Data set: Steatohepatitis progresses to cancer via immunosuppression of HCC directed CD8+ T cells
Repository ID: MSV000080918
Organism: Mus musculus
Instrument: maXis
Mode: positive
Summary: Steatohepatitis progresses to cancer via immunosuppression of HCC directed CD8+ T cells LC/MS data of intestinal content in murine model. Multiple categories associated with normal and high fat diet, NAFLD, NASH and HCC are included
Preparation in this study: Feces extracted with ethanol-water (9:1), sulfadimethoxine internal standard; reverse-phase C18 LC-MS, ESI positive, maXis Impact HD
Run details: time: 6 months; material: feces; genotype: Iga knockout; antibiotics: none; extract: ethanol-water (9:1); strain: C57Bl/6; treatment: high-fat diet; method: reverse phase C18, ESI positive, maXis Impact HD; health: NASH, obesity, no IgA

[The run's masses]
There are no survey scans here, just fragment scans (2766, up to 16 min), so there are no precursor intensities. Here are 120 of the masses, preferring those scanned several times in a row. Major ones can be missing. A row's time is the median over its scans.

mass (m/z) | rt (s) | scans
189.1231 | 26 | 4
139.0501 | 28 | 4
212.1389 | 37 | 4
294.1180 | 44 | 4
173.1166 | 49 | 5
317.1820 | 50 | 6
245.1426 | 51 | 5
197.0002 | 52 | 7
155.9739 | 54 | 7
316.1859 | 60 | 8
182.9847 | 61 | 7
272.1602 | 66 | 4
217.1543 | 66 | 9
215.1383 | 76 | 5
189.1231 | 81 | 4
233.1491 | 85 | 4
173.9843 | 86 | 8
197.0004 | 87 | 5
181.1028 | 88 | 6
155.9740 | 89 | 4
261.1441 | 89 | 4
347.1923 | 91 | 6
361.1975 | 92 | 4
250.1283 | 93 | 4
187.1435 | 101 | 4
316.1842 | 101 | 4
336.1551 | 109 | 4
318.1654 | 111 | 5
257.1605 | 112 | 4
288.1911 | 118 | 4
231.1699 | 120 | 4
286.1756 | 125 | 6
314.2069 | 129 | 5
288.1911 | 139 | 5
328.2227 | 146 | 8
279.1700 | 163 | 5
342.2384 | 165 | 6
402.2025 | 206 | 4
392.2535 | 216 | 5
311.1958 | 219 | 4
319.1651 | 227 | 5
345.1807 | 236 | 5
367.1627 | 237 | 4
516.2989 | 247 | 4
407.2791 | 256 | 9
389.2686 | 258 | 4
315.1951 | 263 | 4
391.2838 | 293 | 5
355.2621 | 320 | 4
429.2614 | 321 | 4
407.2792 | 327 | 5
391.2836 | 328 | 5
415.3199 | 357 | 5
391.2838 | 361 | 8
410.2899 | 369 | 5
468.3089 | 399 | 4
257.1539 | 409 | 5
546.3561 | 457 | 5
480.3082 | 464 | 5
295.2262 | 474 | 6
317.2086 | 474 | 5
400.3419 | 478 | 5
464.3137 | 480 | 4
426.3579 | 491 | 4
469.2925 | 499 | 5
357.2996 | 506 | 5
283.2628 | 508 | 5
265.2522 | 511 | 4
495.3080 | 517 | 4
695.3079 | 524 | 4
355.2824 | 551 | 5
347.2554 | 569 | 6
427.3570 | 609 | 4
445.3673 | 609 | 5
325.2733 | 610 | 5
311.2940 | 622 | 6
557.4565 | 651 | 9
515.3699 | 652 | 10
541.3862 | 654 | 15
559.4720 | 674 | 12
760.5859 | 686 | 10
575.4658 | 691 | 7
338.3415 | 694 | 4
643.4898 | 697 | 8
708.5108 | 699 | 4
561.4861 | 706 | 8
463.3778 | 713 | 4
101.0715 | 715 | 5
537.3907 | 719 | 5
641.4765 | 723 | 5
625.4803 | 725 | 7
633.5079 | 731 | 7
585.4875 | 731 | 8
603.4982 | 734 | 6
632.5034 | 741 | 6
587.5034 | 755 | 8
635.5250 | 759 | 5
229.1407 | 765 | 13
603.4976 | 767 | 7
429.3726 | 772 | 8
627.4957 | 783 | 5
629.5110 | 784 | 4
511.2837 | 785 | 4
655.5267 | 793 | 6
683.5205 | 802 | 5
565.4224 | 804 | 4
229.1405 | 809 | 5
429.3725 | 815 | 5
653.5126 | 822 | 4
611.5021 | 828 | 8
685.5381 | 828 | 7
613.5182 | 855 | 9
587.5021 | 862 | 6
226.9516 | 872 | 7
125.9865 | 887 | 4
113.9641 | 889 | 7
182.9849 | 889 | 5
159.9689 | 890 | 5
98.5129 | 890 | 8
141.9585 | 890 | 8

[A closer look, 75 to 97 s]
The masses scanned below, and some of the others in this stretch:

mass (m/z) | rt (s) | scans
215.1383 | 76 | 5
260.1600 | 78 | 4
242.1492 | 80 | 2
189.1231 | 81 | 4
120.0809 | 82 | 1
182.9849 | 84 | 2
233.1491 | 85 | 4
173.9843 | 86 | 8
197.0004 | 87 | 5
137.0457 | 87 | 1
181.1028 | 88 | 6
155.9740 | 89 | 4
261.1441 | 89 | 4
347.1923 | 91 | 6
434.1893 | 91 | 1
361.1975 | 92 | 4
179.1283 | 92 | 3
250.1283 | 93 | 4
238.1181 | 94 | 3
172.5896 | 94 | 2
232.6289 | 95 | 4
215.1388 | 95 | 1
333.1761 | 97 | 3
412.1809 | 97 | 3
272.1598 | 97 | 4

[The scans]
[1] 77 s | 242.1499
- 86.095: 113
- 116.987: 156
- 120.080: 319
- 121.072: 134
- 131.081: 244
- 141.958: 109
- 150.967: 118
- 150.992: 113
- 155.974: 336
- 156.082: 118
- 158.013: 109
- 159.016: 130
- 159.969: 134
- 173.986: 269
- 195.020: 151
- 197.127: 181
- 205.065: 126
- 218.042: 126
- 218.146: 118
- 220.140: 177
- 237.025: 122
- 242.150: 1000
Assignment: Composition C11H20N3O3+; not identified further. Another ion of the same compound would help confirm this. Some main peaks are unassigned, so the spectrum may be mixed.

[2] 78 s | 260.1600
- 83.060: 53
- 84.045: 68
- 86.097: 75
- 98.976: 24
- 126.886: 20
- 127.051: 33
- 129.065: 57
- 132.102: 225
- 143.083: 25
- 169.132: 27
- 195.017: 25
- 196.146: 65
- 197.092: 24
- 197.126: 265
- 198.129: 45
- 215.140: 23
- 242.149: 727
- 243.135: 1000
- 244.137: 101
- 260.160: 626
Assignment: Composition C11H22N3O4+; not identified further. A better scan would help confirm this.

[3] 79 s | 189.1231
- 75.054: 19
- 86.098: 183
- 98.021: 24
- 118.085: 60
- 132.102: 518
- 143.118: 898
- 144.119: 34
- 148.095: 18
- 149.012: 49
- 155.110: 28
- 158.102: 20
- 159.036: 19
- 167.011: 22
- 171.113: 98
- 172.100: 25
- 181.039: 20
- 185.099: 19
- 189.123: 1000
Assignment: [M+H]+ of C8H16N2O3; probably Gly-Leu, CC(C)CC(NC(=O)CN)C(=O)O or a near isomer. Likely class: Carboxylic acids and derivatives. A better scan would help confirm this.
Annotated peaks:
- 118.085 C5H12NO2+ loss of C3H5NO
- 132.102 C6H14NO2+ loss of C2H3NO
- 143.118 C7H15N2O+ loss of CH2O2
- 171.113 C8H15N2O2+ loss of H2O
- 189.123 C8H17N2O3+ (precursor)

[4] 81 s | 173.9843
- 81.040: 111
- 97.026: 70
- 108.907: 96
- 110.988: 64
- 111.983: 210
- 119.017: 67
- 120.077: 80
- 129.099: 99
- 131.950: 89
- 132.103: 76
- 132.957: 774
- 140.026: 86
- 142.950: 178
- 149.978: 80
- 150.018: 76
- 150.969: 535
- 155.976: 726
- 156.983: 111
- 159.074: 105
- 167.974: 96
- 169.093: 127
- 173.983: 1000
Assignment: Reads as inorganic or metal-containing ion.

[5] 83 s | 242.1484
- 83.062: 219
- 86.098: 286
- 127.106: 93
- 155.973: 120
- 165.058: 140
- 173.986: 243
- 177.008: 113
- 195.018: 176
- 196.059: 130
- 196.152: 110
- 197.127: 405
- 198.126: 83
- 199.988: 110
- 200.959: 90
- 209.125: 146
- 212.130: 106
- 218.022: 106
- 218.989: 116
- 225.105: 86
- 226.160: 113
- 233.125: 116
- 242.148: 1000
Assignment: Losses from the precursor: CH3NO to 197.127.

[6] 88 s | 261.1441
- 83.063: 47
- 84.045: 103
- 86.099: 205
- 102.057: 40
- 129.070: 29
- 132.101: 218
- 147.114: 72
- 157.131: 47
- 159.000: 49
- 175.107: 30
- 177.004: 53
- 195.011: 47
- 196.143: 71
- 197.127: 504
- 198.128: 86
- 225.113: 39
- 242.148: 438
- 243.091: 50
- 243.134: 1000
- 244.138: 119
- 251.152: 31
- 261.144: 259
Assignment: C11H21N2O5+; most likely C11H20N2O5 as [M+H]+. No structure assigned. A better scan would help confirm this.
Annotated peaks:
- 84.045 C4H6NO+
- 132.101 C6H14NO2+
- 243.134 C11H19N2O4+ loss of H2O
- 261.144 C11H21N2O5+ (precursor)

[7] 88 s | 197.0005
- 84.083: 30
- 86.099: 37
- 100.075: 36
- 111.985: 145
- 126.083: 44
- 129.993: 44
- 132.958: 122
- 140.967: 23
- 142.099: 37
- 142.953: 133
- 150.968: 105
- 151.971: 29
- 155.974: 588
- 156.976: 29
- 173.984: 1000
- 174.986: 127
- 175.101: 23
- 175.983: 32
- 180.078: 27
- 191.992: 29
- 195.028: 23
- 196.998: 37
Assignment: Reads as inorganic or metal-containing ion.

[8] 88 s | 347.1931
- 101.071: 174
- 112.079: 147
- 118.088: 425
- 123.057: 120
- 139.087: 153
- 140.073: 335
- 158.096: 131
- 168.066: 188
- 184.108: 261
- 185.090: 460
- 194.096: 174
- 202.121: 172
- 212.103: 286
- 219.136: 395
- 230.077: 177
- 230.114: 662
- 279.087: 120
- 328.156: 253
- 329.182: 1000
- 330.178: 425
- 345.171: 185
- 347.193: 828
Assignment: Ion formula probably C14H27N4O6+.
Structure candidates for C14H26N4O6 [M+H]+, most likely first:
- Gln-Thr-Val, CC(C)C(NC(=O)C(NC(=O)C(N)CCC(N)=O)C(C)O)C(=O)O (14%)
- CC(NC(=O)CN)C(=O)NC(C(=O)NC(C(=O)O)C(C)C)C(C)O (8%)
- CC(C)C(NC(=O)C(N)C(N)C(=O)NC(C(=O)O)C(C)C)C(=O)O (4%)
- not listed (74%)
Annotated peaks:
- 101.071 C4H9N2O+
- 139.087 C7H11N2O+
- 158.096 C11H12N+
- 168.066 C8H10NO3+
- 184.108 C8H14N3O2+
- 202.121 C11H14N4+•
- 212.103 C9H14N3O3+
- 219.136 C12H17N3O+•
- 230.077 C8H12N3O5+
- 230.114 C9H16N3O4+
- 329.182 C14H25N4O5+ loss of H2O
- 347.193 C14H27N4O6+ (precursor)

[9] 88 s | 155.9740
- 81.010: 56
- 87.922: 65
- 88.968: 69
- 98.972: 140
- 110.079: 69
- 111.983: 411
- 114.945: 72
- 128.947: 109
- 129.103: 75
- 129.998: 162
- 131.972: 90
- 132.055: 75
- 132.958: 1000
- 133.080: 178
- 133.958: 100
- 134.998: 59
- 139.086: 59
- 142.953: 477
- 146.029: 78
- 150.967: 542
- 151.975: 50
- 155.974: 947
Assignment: Reads as inorganic or metal-containing ion.

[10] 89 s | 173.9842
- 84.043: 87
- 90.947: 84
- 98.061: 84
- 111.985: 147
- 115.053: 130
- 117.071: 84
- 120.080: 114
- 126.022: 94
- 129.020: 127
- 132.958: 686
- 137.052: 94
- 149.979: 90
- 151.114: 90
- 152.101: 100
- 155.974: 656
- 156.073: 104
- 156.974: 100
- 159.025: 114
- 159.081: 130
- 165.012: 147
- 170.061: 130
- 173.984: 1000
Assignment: Losses from the precursor: H2O to 155.974.

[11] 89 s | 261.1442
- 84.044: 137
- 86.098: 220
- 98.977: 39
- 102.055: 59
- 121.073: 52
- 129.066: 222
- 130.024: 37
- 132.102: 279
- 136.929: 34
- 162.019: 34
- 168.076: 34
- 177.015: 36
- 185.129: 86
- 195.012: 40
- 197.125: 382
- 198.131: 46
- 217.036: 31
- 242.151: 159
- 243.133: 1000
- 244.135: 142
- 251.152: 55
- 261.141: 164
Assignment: C11H21N2O5+; most likely C11H20N2O5 as [M+H]+. No structure assigned. A better scan would help confirm this.
Annotated peaks:
- 84.044 C4H6NO+
- 102.055 C4H8NO2+
- 129.066 C5H9N2O2+
- 132.102 C6H14NO2+
- 185.129 C9H17N2O2+ loss of C2H4O3
- 243.133 C11H19N2O4+ loss of H2O
- 261.141 C11H21N2O5+ (precursor)

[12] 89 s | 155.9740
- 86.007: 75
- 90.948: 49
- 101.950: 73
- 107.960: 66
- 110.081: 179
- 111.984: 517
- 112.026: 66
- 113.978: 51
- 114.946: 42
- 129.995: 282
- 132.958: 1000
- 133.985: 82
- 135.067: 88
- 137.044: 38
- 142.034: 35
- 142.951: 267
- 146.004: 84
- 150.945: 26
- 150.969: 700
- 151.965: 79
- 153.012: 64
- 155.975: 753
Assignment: Reads as inorganic or metal-containing ion.

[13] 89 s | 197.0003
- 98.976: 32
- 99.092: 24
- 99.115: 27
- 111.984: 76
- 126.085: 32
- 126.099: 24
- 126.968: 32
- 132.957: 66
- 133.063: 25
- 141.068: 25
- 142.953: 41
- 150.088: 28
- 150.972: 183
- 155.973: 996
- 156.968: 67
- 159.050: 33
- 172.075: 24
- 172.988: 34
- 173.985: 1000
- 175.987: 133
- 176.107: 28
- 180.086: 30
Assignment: Reads as inorganic or metal-containing ion.

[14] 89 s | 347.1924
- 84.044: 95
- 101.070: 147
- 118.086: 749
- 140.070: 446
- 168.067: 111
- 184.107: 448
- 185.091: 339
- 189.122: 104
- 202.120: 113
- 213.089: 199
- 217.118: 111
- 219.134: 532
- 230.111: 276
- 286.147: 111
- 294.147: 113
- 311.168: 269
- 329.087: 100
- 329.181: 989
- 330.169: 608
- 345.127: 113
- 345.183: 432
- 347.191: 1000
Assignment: Ion formula probably C14H27N4O6+.
Structure candidates for C14H26N4O6 [M+H]+, most likely first:
- Gln-Thr-Val, CC(C)C(NC(=O)C(NC(=O)C(N)CCC(N)=O)C(C)O)C(=O)O (14%)
- CC(NC(=O)CN)C(=O)NC(C(=O)NC(C(=O)O)C(C)C)C(C)O (11%)
- Thr-Gln-Val, CC(C)C(NC(=O)C(CCC(N)=O)NC(=O)C(N)C(C)O)C(=O)O (5%)
- not listed (70%)
Annotated peaks:
- 84.044 C4H6NO+
- 118.086 C5H12NO2+
- 140.070 C7H10NO2+
- 168.067 C11H8N2+•
- 184.107 C8H14N3O2+
- 213.089 C12H11N3O+•
- 217.118 C9H17N2O4+
- 219.134 C9H19N2O4+
- 329.181 C14H25N4O5+ loss of H2O
- 347.191 C14H27N4O6+ (precursor)

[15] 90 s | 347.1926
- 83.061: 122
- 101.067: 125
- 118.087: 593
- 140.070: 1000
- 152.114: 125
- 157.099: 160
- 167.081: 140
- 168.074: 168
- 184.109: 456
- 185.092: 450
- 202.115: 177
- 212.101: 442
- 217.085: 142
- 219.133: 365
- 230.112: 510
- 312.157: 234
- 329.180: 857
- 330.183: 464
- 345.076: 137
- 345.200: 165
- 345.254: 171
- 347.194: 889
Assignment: Ion formula probably C14H27N4O6+.
Structure candidates for C14H26N4O6 [M+H]+, most likely first:
- Gln-Thr-Val, CC(C)C(NC(=O)C(NC(=O)C(N)CCC(N)=O)C(C)O)C(=O)O (10%)
- CC(NC(=O)CN)C(=O)NC(C(=O)NC(C(=O)O)C(C)C)C(C)O (9%)
- not listed (81%)
Annotated peaks:
- 83.061 C4H7N2+
- 140.070 C7H10NO2+
- 167.081 C8H11N2O2+
- 185.092 C8H13N2O3+
- 219.133 C9H19N2O4+
- 230.112 C9H16N3O4+
- 312.157 C14H22N3O5+ loss of H2O + NH3
- 329.180 C14H25N4O5+ loss of H2O
- 347.194 C14H27N4O6+ (precursor)

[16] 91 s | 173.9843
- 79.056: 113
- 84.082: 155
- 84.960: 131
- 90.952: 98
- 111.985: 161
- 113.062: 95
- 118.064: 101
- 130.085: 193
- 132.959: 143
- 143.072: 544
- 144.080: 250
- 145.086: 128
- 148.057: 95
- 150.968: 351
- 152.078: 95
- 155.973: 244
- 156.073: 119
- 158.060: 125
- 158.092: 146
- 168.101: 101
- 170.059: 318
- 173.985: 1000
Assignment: Losses from the precursor: H2O to 155.973.

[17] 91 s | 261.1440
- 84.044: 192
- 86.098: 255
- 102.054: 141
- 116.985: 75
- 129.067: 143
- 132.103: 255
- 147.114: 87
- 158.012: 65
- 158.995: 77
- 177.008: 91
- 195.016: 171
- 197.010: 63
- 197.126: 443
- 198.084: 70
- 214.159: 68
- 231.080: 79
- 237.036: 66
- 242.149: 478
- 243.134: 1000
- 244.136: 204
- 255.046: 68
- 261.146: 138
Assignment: Composition C11H21N2O5+; not identified further. A better scan would help confirm this.

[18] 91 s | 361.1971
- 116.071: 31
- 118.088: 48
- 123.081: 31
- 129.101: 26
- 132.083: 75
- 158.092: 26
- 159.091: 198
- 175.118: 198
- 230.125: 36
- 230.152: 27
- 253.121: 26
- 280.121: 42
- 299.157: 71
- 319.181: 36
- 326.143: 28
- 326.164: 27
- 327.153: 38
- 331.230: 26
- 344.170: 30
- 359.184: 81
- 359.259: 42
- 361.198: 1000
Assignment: C17H25N6O3+; most likely C17H24N6O3 as [M+H]+. No structure assigned.
Structure candidates for C17H24N6O3 [M+H]+, most likely first:
- tryptophylarginine, NC(N)=NCCCC(NC(=O)C(N)Cc1c[nH]c2ccccc12)C(=O)O (43%)
- NC(N)=NCCCC(N)C(=O)OC(=O)C(N)Cc1c[nH]c2ccccc12 (8%)
- N=C(N)NCCCC(N)C(=O)NC(Cc1c[nH]c2ccccc12)C(=O)O (4%)
- not listed (45%)
Annotated peaks:
- 116.071 C5H10NO2+
- 123.081 C8H11O+
- 129.101 C6H13N2O+
- 158.092 C6H12N3O2+
- 159.091 C10H11N2+
- 175.118 C6H15N4O2+
- 230.125 C8H16N5O3+
- 230.152 C13H18N4+•
- 253.121 C15H15N3O+•
- 361.198 C17H25N6O3+ (precursor)

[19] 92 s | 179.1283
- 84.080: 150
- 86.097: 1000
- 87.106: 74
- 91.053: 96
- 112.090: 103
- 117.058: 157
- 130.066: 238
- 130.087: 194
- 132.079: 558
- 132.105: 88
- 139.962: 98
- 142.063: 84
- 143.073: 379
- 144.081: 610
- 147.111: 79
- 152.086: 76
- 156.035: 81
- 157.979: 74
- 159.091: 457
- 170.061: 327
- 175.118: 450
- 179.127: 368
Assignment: Low-mass fragments fit 86.097 C5H12N+, 84.080 C5H10N+.

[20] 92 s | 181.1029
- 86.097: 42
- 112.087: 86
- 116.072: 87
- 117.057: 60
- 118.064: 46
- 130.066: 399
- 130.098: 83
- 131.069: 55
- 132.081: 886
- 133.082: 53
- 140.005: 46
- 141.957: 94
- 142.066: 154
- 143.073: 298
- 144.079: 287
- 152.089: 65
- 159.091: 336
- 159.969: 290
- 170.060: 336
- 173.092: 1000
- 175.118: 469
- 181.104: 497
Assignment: No confident match or formula.

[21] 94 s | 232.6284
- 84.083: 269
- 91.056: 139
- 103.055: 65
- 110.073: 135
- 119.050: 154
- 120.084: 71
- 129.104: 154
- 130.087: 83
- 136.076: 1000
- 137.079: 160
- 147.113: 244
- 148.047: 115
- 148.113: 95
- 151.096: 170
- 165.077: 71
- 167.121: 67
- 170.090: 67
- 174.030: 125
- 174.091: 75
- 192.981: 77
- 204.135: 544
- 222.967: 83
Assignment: No annotation.

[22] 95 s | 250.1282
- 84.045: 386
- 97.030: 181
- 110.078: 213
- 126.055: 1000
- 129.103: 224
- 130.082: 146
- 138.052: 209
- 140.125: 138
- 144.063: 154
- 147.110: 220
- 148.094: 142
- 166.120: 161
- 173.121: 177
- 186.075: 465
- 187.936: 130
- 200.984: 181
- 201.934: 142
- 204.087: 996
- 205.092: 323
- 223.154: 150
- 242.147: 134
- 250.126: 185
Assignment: Ion formula probably C10H20NO6+.

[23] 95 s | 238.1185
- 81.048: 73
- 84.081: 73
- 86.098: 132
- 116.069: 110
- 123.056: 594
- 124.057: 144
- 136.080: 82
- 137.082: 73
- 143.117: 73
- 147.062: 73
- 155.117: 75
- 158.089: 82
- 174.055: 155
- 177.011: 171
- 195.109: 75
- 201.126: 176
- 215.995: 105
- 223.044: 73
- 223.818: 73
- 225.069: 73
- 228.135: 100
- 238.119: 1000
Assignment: Ion formula probably C11H16N3O3+. Another ion of the same compound would help confirm this.

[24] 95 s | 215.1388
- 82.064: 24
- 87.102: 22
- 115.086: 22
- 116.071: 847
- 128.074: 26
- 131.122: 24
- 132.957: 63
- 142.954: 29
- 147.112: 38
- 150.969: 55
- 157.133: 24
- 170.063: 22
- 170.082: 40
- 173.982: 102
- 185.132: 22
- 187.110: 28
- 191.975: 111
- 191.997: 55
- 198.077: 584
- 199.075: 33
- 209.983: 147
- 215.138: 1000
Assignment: C10H19N2O3+; most likely C10H18N2O3 as [M+H]+. No structure assigned.

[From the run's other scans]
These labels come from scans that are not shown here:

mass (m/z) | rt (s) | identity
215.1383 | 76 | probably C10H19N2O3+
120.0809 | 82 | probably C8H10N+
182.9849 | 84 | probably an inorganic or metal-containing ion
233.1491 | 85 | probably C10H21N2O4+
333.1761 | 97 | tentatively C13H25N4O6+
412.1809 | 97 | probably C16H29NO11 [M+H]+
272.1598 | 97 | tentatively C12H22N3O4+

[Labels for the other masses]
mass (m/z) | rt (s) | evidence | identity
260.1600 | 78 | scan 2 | probably C11H22N3O4+
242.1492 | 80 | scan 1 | probably C11H20N3O3+ (the spectrum may be mixed)
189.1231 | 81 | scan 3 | likely Gly-Leu or an isomer, C8H16N2O3 [M+H]+
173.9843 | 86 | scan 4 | probably an inorganic or metal-containing ion
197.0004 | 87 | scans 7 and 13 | probably an inorganic or metal-containing ion
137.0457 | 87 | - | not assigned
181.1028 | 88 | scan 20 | not assigned
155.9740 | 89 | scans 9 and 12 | probably an inorganic or metal-containing ion
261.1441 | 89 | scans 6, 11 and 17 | probably C11H20N2O5 [M+H]+
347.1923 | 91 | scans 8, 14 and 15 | tentatively C14H27N4O6+
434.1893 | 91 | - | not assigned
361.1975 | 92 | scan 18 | probably C17H24N6O3 [M+H]+
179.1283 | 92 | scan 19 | not assigned
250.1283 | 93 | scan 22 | tentatively C10H20NO6+
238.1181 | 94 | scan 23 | tentatively C11H16N3O3+
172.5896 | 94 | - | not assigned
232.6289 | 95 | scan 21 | not assigned
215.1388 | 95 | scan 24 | probably C10H18N2O3 [M+H]+